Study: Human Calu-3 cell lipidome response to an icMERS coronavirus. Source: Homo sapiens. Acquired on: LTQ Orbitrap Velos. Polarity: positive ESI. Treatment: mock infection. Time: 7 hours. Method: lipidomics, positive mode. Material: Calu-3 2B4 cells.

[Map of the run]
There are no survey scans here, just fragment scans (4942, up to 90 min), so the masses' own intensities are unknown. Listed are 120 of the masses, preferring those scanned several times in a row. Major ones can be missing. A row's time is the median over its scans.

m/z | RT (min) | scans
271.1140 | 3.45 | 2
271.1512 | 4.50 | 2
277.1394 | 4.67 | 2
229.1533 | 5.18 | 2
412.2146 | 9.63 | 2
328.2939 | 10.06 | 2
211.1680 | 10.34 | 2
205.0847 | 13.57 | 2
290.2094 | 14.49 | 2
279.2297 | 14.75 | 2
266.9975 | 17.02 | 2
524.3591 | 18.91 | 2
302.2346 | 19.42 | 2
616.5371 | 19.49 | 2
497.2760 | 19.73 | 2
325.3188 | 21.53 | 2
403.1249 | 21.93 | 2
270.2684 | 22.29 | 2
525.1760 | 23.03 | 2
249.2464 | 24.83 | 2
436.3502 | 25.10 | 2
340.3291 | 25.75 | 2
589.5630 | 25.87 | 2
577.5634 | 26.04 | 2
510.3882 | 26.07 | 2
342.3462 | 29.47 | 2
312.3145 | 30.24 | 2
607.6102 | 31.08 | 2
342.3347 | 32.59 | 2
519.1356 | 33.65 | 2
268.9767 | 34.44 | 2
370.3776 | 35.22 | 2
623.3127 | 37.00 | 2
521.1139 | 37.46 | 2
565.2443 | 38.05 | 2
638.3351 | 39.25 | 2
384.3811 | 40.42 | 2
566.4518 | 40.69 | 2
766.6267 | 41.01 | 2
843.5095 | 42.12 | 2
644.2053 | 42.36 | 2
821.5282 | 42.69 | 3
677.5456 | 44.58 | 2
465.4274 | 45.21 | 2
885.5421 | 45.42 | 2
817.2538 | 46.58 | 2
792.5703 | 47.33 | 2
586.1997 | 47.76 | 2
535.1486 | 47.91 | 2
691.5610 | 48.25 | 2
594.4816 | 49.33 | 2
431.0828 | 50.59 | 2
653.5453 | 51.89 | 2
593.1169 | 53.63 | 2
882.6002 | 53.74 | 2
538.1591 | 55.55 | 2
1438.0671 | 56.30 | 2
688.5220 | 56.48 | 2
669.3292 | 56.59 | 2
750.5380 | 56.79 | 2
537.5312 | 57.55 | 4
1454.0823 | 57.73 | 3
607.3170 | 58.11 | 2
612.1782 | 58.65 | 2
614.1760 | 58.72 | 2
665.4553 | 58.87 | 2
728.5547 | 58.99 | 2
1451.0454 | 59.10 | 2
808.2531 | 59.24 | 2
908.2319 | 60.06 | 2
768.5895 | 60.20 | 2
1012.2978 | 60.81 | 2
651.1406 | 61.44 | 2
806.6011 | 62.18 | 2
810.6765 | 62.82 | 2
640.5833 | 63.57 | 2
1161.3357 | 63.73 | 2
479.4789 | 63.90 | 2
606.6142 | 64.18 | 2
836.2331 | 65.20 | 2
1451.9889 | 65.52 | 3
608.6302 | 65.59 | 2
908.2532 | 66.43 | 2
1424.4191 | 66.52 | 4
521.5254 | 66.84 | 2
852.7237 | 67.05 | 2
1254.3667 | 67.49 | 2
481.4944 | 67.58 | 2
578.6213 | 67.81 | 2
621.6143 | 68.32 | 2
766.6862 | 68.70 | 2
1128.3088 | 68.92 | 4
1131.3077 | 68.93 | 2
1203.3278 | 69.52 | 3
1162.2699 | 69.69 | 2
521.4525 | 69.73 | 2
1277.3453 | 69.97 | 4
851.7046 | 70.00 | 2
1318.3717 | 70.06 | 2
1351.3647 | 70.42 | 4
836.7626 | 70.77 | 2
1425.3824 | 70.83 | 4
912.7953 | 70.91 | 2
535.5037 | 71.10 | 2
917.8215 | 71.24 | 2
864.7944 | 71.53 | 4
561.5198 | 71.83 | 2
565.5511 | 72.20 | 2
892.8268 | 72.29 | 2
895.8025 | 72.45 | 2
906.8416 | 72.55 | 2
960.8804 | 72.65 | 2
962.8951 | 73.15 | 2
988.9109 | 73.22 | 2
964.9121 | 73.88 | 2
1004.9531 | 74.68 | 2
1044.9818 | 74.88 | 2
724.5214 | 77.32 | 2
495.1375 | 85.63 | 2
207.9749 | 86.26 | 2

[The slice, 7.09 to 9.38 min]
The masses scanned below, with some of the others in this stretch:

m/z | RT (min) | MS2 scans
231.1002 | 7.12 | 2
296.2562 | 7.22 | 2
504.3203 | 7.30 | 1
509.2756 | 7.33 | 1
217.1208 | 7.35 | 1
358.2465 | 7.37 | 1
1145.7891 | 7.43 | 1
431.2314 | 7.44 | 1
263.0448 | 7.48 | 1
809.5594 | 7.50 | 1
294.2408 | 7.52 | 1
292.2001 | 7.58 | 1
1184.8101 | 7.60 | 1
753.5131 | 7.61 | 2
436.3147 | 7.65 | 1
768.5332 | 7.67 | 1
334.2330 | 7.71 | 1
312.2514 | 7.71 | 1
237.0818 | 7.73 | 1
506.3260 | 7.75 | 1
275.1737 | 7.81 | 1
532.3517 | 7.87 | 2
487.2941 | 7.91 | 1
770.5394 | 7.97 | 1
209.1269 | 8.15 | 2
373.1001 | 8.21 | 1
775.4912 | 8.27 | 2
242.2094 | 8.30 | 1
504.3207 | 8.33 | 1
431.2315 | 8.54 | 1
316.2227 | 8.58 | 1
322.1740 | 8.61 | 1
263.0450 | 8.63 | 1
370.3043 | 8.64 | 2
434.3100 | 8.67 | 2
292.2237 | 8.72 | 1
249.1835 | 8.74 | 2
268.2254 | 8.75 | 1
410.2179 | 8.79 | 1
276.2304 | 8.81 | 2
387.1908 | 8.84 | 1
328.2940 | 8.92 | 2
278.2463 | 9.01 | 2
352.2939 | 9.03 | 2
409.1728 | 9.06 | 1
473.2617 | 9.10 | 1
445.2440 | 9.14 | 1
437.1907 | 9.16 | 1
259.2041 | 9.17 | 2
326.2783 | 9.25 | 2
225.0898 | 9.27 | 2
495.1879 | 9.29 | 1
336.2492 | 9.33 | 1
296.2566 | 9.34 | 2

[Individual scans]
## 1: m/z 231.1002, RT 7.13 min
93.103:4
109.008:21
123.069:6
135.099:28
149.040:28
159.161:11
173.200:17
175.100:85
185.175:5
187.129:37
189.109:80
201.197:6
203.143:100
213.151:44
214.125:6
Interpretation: Composition C14H15O3+; not identified further. This scan alone may not settle the call. Much of the strong signal is not assigned to this ion.

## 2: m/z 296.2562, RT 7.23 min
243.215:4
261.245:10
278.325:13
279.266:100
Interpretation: Composition C18H34NO2+; not identified further. This scan alone may not settle the call. Much of the strong signal is not assigned to this ion.

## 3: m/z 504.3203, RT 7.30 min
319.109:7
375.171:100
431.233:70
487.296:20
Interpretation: Ion formula probably C29H47NO4P+.
Structure candidates for C29H43O4P [M+NH4]+, most likely first:
- CC(C)(C)c1cc2c(c(C(C)(C)C)c1)OP(=O)(O)Oc1c(cc(C(C)(C)C)cc1C(C)(C)C)C2: 47%
- other: 53%
Peak assignments:
- m/z 487.296 C29H44O4P+ (NH3 lost)
- m/z 431.233 C25H36O4P+ (C4H11N lost)
- m/z 375.171 C21H28O4P+ (C8H19N lost)
- m/z 319.109 C17H20O4P+ (C12H27N lost)

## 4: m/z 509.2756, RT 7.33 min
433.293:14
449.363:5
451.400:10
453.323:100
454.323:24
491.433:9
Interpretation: Composition C29H43NaO4P+; not identified further. This ion alone may not settle the call.

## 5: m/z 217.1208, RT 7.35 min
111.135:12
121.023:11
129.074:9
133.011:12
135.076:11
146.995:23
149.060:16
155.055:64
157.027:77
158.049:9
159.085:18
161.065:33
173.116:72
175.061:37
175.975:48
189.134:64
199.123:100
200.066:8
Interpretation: Ion formula probably C14H17O2+. This scan alone may not settle the call. Much of the strong signal is not assigned to this ion.

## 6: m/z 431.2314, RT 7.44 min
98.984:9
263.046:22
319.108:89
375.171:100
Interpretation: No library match. Tentative formulas, best first: C25H36O4P+, score 0.34. Losses from the precursor: C4H8 to 375.171.

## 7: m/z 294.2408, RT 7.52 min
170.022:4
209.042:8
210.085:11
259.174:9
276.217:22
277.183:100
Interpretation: Ion formula probably C18H32NO2+. This ion alone may not settle the call. Much of the strong signal is not assigned to this ion.

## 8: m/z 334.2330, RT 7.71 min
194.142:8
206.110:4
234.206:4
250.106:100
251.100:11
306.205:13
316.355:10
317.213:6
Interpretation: Composition C18H33NNaO3+; not identified further. This ion alone may not settle the call. Much of the strong signal is not assigned to this ion.

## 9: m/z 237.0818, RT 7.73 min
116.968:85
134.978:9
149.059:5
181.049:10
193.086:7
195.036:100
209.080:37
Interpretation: Reads as inorganic or metal-containing ion.

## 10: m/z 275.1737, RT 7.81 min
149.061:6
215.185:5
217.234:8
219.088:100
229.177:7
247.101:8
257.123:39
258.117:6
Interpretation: Ion formula probably C16H23N2O2+. This ion alone may not settle the call. Much of the strong signal is not assigned to this ion.

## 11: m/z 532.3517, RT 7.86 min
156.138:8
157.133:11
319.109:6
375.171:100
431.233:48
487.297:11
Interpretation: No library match. No confident formula. Losses from the precursor: C2H7N to 487.297. Fragments with one fitting formula: 157.133 C8H17N2O+, 156.138 C9H18NO+.

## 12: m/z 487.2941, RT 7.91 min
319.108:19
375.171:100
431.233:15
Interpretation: Tentatively CC(C)(C)c1cc2c(c(C(C)(C)C)c1)OP(=O)(O)Oc1c(cc(C(C)(C)C)cc1C(C)(C)C)C2 (C29H43O4P, [M+H]+). Likely class: Organic phosphoric acids and derivatives.
Structure candidates for C29H43O4P [M+H]+, most likely first:
- CC(C)(C)c1cc2c(c(C(C)(C)C)c1)OP(=O)(O)Oc1c(cc(C(C)(C)C)cc1C(C)(C)C)C2: 54%
- CC(C)(C)c1ccc2c(C(C)(C)C)c1Cc1c(C(C)(C)C)ccc(c1C(C)(C)C)OP(=O)(O)O2: 4%
- COP1(=O)Oc2c(cc(C(C)(C)C)cc2C(C)(C)C)-c2cc(C(C)(C)C)cc(C(C)(C)C)c2O1: 4%
- CC(C)(C)c1cc2c(c(C(C)(C)C)c1)Cc1c(cc(C(C)(C)C)cc1C(C)(C)C)OP(=O)(O)O2: 4%
- other: 34%
Peak assignments:
- m/z 431.233 C25H36O4P+ (C4H8 lost)
- m/z 375.171 C21H28O4P+ (C8H16 lost)
- m/z 319.108 C17H20O4P+ (C12H24 lost)

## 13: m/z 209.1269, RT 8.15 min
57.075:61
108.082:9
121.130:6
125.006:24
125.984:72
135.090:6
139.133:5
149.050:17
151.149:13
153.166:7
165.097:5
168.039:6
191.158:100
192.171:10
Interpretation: Composition C11H17N2O2+; not identified further. This scan alone may not settle the call. Much of the strong signal is not assigned to this ion.

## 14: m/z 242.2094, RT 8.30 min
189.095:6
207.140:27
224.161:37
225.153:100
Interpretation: Ion formula probably C14H28NO2+. This scan alone may not settle the call. Much of the strong signal is not assigned to this ion.

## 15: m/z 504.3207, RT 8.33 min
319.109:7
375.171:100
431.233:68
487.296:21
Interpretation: Ion formula probably C29H47NO4P+.
Structure candidates for C29H43O4P [M+NH4]+, most likely first:
- CC(C)(C)c1cc2c(c(C(C)(C)C)c1)OP(=O)(O)Oc1c(cc(C(C)(C)C)cc1C(C)(C)C)C2: 47%
- other: 53%
Peak assignments:
- m/z 487.296 C29H44O4P+ (NH3 lost)
- m/z 431.233 C25H36O4P+ (C4H11N lost)
- m/z 375.171 C21H28O4P+ (C8H19N lost)
- m/z 319.109 C17H20O4P+ (C12H27N lost)

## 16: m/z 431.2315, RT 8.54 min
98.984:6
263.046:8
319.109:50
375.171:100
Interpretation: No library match. Tentative formulas, best first: C25H36O4P+, score 0.33. Losses from the precursor: C4H8 to 375.171.

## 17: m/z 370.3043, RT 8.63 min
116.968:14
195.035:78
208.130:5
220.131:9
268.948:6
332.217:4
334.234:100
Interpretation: Ion formula probably C20H40N3O3+. This scan alone may not settle the call. Much of the strong signal is not assigned to this ion.

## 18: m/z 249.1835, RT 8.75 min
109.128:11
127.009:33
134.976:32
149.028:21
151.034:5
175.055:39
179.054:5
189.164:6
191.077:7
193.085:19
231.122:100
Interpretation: Composition C16H25O2+; not identified further. This scan alone may not settle the call. Much of the strong signal is not assigned to this ion.

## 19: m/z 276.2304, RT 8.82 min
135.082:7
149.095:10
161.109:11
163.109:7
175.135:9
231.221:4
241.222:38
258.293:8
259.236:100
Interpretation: Composition C18H30NO+; not identified further. This scan alone may not settle the call. Much of the strong signal is not assigned to this ion.

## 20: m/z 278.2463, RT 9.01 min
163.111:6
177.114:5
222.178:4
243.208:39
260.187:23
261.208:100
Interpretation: Ion formula probably C18H32NO+.

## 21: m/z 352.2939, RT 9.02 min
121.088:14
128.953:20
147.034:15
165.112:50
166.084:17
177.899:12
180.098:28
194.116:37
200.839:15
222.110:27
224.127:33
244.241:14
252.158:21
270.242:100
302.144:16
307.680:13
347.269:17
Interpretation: Ion formula probably C20H38N3O2+. This scan alone may not settle the call.

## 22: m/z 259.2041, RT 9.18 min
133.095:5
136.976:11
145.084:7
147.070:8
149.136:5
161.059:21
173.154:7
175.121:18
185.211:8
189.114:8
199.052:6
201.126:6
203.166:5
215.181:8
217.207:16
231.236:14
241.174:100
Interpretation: Composition C18H27O+; not identified further. This scan alone may not settle the call. Much of the strong signal is not assigned to this ion.

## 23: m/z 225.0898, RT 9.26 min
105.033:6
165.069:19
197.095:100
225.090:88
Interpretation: Tentatively methyl 2-hydroxy-2,2-diphenylacetate, COC(=O)C(O)(c1ccccc1)c1ccccc1 (C15H14O3, [M+H-H2O]+).
Structure candidates for C15H14O3 [M+H-H2O]+, most likely first:
- methyl 2-hydroxy-2,2-diphenylacetate, COC(=O)C(O)(c1ccccc1)c1ccccc1: 69%
- other: 31%
Peak assignments:
- m/z 225.090 C15H13O2+ (precursor)
- m/z 197.095 C14H13O+ (CO lost)
- m/z 165.069 C13H9+ (C2H4O2 lost)
- m/z 105.033 C7H5O+ (C8H8O lost)

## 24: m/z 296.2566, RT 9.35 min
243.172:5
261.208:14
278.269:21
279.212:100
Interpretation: Ion formula probably C18H34NO2+. This ion alone may not settle the call. Much of the strong signal is not assigned to this ion.

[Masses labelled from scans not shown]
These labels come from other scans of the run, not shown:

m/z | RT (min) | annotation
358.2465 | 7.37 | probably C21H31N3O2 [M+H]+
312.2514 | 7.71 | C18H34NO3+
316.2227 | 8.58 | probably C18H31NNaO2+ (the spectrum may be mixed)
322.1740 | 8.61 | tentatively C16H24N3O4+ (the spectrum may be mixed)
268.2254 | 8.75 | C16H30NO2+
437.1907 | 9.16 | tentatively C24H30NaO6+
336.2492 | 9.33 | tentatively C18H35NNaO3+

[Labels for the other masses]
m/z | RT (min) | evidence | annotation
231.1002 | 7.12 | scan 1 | probably C14H15O3+ (the spectrum may be mixed)
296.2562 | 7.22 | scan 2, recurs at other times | probably C18H34NO2+ (the spectrum may be mixed) (perhaps background, or a peak's tail)
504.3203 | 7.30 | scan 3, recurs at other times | tentatively C29H47NO4P+ (perhaps background, or a peak's tail)
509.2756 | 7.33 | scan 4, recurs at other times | probably C29H43NaO4P+ (perhaps background, or a peak's tail)
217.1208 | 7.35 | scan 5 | tentatively C14H17O2+ (the spectrum may be mixed)
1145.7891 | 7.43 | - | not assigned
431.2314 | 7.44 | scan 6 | not assigned
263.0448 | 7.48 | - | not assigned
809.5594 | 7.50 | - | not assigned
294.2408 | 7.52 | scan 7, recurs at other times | tentatively C18H32NO2+ (the spectrum may be mixed) (perhaps background, or a peak's tail)
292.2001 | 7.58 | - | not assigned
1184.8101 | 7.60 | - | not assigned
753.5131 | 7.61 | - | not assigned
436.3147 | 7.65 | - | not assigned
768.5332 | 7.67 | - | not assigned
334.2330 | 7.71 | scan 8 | probably C18H33NNaO3+ (the spectrum may be mixed)
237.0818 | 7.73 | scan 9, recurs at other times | probably an inorganic or metal-containing ion (perhaps background, or a peak's tail)
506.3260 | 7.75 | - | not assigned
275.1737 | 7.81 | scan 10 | tentatively C16H23N2O2+ (the spectrum may be mixed)
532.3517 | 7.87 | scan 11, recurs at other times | not assigned (perhaps background, or a peak's tail)
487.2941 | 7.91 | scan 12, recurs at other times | tentatively CC(C)(C)c1cc2c(c(C(C)(C)C)c1)OP(=O)(O)Oc1c(cc(C(C)(C)C)cc1C(C)(C)C)C2, C29H43O4P [M+H]+, usually a lab contaminant (perhaps background, or a peak's tail)
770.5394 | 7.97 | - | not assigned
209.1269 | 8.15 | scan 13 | probably C11H17N2O2+ (the spectrum may be mixed)
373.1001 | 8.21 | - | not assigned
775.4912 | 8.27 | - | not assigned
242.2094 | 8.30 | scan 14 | tentatively C14H28NO2+ (the spectrum may be mixed)
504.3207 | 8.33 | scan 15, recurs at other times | tentatively C29H47NO4P+ (perhaps background, or a peak's tail)
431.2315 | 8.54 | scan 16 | not assigned
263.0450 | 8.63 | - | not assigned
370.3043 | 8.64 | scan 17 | tentatively C20H40N3O3+ (the spectrum may be mixed)
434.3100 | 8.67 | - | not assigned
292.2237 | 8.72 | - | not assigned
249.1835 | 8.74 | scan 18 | probably C16H25O2+ (the spectrum may be mixed)
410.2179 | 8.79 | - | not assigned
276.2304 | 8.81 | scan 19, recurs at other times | probably C18H30NO+ (the spectrum may be mixed) (perhaps background, or a peak's tail)
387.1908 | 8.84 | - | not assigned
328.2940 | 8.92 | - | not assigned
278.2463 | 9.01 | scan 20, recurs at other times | tentatively C18H32NO+ (perhaps background, or a peak's tail)
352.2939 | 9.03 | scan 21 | tentatively C20H38N3O2+
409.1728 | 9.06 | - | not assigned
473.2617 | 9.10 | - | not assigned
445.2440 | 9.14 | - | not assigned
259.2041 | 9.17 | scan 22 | probably C18H27O+ (the spectrum may be mixed)
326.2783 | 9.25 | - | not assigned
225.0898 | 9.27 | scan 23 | tentatively methyl 2-hydroxy-2,2-diphenylacetate, C15H14O3 [M+H-H2O]+
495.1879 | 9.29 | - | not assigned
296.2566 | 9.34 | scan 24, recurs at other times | tentatively C18H34NO2+ (the spectrum may be mixed) (perhaps background, or a peak's tail)